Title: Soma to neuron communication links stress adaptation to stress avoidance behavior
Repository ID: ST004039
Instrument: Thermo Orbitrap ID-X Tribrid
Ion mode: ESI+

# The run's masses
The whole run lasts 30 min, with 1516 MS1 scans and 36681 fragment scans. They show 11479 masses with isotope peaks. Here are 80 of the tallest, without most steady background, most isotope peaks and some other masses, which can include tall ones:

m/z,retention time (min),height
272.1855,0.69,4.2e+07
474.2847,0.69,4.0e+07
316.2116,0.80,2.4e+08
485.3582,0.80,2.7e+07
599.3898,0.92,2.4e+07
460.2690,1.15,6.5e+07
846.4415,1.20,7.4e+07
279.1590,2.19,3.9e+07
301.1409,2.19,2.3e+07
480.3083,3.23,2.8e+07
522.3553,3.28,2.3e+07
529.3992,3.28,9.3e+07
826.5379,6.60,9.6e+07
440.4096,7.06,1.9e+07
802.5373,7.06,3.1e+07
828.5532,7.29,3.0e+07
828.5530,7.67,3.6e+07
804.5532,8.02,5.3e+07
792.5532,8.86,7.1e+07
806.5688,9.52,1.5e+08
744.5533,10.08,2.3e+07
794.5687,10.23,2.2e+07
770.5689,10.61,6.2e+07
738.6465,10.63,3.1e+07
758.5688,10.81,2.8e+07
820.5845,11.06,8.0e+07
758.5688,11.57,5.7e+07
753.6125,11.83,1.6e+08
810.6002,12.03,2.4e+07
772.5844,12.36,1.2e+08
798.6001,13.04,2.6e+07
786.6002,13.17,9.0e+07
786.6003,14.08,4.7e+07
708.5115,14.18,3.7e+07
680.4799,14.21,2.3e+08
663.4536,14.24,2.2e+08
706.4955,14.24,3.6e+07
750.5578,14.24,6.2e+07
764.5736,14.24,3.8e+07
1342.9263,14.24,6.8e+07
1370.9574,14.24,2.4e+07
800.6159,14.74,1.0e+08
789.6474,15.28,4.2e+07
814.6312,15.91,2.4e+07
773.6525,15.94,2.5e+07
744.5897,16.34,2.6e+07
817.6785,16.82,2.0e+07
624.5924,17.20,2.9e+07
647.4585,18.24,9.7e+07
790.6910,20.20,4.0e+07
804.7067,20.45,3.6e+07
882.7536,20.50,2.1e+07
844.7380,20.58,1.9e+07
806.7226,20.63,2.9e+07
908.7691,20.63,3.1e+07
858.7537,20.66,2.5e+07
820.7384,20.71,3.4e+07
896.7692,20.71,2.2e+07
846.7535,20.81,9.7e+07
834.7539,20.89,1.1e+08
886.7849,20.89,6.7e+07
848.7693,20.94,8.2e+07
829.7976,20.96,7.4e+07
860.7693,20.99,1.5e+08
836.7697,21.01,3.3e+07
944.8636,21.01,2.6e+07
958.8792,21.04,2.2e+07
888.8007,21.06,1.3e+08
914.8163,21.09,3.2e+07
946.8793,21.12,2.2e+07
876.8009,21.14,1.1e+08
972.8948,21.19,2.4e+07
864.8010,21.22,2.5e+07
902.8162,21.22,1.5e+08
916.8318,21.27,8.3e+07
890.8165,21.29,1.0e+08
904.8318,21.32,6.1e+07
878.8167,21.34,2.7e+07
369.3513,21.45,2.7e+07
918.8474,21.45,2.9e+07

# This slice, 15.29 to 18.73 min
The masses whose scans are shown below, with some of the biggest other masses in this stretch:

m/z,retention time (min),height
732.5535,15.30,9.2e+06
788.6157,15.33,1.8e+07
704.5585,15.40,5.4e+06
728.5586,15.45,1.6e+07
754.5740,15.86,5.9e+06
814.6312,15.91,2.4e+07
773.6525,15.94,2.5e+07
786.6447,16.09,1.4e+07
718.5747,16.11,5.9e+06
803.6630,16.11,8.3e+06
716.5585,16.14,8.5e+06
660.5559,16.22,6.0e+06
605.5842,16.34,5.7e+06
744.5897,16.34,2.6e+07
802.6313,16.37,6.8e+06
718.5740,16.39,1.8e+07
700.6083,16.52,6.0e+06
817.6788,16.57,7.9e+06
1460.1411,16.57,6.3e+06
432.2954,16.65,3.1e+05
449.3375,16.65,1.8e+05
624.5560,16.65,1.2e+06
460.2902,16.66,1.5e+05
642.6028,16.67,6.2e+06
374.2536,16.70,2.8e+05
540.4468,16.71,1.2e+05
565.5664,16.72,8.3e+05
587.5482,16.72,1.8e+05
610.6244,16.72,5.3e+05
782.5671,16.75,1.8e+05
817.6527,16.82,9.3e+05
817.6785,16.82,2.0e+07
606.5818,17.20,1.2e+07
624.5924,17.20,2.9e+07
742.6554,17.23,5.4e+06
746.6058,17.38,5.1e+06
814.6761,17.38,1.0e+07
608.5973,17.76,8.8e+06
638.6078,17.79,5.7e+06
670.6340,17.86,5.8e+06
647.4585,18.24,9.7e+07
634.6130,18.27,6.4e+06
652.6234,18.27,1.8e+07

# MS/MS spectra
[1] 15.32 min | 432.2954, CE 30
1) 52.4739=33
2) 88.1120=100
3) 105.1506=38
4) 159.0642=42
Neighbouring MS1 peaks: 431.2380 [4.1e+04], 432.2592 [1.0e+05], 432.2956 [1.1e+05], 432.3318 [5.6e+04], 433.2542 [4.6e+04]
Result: Best ion formula, uncertain: C22H42NO7+. A better scan would help confirm this. The spectrum may be mixed.
Peaks:
  88.1120 = C5H14N+
  159.0642 = C7H11O4+

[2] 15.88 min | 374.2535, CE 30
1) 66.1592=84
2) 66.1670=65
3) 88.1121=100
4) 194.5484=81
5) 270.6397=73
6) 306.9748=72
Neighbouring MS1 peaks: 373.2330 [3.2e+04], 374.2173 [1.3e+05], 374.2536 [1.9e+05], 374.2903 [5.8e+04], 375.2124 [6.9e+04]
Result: Best ion formula, uncertain: C19H36NO6+. A better scan would help confirm this. Some main peaks are unassigned, so the spectrum may be mixed. The spectrum may be mixed.

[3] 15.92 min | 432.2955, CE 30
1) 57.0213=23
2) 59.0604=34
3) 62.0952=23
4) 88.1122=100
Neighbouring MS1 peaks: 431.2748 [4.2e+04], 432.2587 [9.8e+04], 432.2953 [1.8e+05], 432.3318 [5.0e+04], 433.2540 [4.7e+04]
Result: Best ion formula, uncertain: C22H42NO7+. A better scan would help confirm this. The spectrum may be mixed.
Peaks:
  88.1122 = C5H14N+

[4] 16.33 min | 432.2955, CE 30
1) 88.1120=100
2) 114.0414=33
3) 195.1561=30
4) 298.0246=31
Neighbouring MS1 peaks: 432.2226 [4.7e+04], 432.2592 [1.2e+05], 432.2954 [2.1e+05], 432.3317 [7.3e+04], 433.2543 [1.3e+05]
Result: Best ion formula, uncertain: C22H42NO7+. A better scan would help confirm this. The spectrum may be mixed.
Peaks:
  88.1120 = C5H14N+

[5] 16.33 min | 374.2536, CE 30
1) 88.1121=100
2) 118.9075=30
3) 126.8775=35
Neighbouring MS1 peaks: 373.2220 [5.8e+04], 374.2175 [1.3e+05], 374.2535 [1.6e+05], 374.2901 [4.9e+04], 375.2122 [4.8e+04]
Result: Best ion formula, uncertain: C19H36NO6+. A better scan would help confirm this. The spectrum may be mixed.
Peaks:
  88.1121 = C5H14N+

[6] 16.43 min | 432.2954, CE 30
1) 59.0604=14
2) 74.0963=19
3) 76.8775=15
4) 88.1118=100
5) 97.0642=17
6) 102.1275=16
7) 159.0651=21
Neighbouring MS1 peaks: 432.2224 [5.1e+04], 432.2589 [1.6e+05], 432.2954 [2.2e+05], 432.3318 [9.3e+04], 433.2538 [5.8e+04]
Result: Best ion formula, uncertain: C22H42NO7+. The spectrum may be mixed.
Peaks:
  74.0963 = C4H12N+
  88.1118 = C5H14N+
  97.0642 = C6H9O+
  102.1275 = C6H16N+
  159.0651 = C7H11O4+
Chance of each structure for C22H38O7 [M+NH4]+:
  Ascorbyl palmitate, CCCCCCCCCCCCCCCC(=O)OCC(O)C1OC(=O)C(O)=C1O 0.14
  other 0.86

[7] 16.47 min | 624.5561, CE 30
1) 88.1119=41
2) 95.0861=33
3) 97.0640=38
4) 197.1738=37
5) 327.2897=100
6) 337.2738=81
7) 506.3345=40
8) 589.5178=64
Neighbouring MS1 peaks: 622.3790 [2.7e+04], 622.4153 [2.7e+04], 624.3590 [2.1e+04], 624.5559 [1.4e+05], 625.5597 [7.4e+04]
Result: The ion is C38H74NO5+. Likely class: Glycerolipids.
Peaks:
  95.0861 = C7H11+
  97.0640 = C6H9O+
  327.2897 = C20H39O3+
  337.2738 = C21H37O3+
  589.5178 = C38H69O4+ (H2O + NH3 lost)

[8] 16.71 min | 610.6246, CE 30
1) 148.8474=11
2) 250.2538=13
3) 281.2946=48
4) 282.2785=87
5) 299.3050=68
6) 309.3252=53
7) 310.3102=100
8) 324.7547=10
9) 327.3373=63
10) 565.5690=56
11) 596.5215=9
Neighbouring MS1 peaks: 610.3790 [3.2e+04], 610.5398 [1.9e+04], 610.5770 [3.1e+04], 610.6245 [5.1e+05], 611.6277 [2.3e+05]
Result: Formula only (level 4): C38H79N3O2, [M+H]+.
Peaks:
  281.2946 = C18H37N2+
  282.2785 = C18H36NO+
  299.3050 = C18H39N2O+
  309.3252 = C20H41N2+
  310.3102 = C20H40NO+
  327.3373 = C20H43N2O+

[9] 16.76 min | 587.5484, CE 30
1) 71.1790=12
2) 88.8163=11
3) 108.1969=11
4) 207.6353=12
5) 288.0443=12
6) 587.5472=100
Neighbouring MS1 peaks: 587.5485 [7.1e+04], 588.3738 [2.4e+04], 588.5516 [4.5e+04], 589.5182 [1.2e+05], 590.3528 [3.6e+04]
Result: The ion is C36H72N2NaO2+. Another ion of the same compound would help confirm this.

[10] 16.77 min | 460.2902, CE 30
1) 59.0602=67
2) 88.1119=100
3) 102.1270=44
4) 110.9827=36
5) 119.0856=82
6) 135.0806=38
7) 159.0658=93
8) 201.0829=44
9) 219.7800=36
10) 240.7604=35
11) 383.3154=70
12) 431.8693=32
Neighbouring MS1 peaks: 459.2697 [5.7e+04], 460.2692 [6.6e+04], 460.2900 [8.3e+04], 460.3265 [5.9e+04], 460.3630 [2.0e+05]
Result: Best ion formula, uncertain: C23H42NO8+. This spectrum alone may not be enough to confirm it. The spectrum may be mixed.
Peaks:
  119.0856 = C9H11+
  135.0806 = C9H11O+
  159.0658 = C7H11O4+

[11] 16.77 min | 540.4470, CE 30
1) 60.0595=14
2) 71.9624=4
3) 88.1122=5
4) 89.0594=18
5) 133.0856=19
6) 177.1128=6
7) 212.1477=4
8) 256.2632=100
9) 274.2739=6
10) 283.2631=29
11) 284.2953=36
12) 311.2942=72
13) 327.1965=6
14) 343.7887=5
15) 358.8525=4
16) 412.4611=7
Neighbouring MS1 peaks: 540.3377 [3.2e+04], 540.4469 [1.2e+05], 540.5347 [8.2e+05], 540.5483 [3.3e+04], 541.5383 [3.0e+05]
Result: The ion is C28H62NO8+. Likely class: Organooxygen compounds. A better scan would help confirm this. The spectrum may be mixed.
Peaks:
  256.2632 = C16H34NO+
  274.2739 = C16H36NO2+
  283.2631 = C18H35O2+

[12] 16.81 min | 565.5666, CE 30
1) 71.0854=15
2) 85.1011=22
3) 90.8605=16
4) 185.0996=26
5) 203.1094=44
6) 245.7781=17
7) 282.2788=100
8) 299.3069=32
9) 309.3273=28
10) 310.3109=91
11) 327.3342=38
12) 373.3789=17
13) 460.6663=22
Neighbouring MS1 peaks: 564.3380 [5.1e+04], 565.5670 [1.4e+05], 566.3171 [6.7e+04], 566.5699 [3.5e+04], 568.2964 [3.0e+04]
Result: [M+H]+ of C36H72N2O2; probably N-[2-(hexadecanoylamino)ethyl]octadecanamide, CCCCCCCCCCCCCCCCCC(=O)NCCNC(=O)CCCCCCCCCCCCCCC or a near isomer. A better scan would help confirm this.
Peaks:
  71.0854 = C5H11+
  85.1011 = C6H13+
  282.2788 = C18H36NO+
  310.3109 = C20H40NO+
  373.3789 = C22H49N2O2+ (C14H24 lost)

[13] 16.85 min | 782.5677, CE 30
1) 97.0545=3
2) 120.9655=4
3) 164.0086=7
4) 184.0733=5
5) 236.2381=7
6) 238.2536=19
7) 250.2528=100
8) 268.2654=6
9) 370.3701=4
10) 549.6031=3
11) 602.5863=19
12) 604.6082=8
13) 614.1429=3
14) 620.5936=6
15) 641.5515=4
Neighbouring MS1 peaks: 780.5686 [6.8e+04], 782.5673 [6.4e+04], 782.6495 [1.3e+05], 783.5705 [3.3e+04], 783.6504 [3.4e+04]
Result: [M+Na]+ of PE 37:1, C42H82NO8P. Another ion of the same compound would help confirm this.
Peaks:
  164.0086 = C2H8NNaO4P+
  250.2528 = C17H32N+
  602.5863 = C40H76NO2+ (C2H6NaO6P lost)
  620.5936 = C38H79NNaO3+ (C4H3O5P lost)

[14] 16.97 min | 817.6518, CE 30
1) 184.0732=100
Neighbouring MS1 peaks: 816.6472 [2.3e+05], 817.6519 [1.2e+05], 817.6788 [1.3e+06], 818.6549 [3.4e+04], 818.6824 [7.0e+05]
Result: [M+H]+ of PC 38:1, C46H90NO8P. The selected precursor is its M+1 isotope peak. The spectrum may be mixed.

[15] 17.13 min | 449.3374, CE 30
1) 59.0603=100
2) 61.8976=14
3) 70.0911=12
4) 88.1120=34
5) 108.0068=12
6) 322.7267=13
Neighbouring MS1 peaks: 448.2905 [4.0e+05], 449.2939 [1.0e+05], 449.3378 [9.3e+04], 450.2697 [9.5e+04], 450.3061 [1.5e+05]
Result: Fragments with one fitting formula: 88.1120 C5H14N+, 59.0603 C2H7N2+. Ranked ion formulas (unconfirmed): C26H45N2O4+ 0.19. The spectrum may be mixed.

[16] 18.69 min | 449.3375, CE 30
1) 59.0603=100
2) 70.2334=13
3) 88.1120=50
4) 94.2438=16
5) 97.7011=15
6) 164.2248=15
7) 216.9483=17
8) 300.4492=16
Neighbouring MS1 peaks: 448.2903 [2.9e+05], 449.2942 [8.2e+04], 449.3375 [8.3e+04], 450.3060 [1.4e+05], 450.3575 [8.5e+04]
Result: Best ion formula, uncertain: C26H45N2O4+. A better scan would help confirm this. The spectrum may be mixed.
Peaks:
  59.0603 = C2H7N2+
  88.1120 = C5H14N+

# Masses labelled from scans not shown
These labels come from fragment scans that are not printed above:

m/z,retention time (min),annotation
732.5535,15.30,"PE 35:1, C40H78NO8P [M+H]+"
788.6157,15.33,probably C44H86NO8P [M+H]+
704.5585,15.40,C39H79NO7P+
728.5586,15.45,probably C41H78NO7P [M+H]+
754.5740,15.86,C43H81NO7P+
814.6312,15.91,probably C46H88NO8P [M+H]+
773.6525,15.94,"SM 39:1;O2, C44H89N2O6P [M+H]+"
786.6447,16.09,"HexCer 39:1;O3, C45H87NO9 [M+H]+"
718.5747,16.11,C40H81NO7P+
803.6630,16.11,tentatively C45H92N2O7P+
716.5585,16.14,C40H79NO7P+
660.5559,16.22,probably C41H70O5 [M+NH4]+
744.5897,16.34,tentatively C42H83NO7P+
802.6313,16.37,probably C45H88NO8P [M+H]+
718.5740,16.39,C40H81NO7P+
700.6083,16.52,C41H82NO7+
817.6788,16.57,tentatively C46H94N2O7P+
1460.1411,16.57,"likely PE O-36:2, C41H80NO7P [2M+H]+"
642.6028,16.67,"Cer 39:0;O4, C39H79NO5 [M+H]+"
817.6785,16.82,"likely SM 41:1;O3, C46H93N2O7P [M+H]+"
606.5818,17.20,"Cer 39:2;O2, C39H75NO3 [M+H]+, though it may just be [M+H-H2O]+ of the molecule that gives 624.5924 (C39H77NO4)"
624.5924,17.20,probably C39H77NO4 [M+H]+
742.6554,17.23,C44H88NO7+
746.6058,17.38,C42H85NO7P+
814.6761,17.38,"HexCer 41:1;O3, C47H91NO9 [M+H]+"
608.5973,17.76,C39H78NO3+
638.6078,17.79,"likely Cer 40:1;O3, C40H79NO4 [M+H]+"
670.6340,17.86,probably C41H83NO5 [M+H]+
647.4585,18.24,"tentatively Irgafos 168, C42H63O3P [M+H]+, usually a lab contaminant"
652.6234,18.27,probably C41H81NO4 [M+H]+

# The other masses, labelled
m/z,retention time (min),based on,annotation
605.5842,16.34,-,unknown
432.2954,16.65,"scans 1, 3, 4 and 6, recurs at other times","tentatively C22H42NO7+ (the spectrum may be mixed) (perhaps background, or a peak's tail)"
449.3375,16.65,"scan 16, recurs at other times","tentatively C26H45N2O4+ (the spectrum may be mixed) (perhaps background, or a peak's tail)"
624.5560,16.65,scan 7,C38H74NO5+
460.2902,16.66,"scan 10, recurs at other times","tentatively C23H42NO8+ (the spectrum may be mixed) (perhaps background, or a peak's tail)"
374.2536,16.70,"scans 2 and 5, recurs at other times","tentatively C19H36NO6+ (the spectrum may be mixed) (perhaps background, or a peak's tail)"
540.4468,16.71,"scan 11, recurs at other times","probably C28H62NO8+ (the spectrum may be mixed) (perhaps background, or a peak's tail)"
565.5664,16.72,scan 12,"likely N-[2-(hexadecanoylamino)ethyl]octadecanamide or an isomer, C36H72N2O2 [M+H]+, usually a lab contaminant"
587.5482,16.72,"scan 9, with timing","probably [M+Na]+ of the molecule that gives 565.5664 (likely N-[2-(hexadecanoylamino)ethyl]octadecanamide or an isomer), usually a lab contaminant"
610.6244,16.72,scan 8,probably C38H79N3O2 [M+H]+
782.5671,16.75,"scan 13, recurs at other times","likely PE 37:1, C42H82NO8P [M+Na]+ (perhaps background, or a peak's tail)"
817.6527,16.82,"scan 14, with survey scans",probably an isotope peak of 816.6473
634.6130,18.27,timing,probably [M+H-H2O]+ of the molecule that gives 652.6234 (C41H81NO4)

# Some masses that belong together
- At 16.72 min, 2 masses probably come from one molecule, likely N-[2-(hexadecanoylamino)ethyl]octadecanamide or an isomer (C36H72N2O2), usually a lab contaminant: 565.5664 [M+H]+ and 587.5482 [M+Na]+.
- At 18.27 min, 2 masses probably come from one molecule, C41H81NO4: 652.6234 [M+H]+ and 634.6130 [M+H-H2O]+.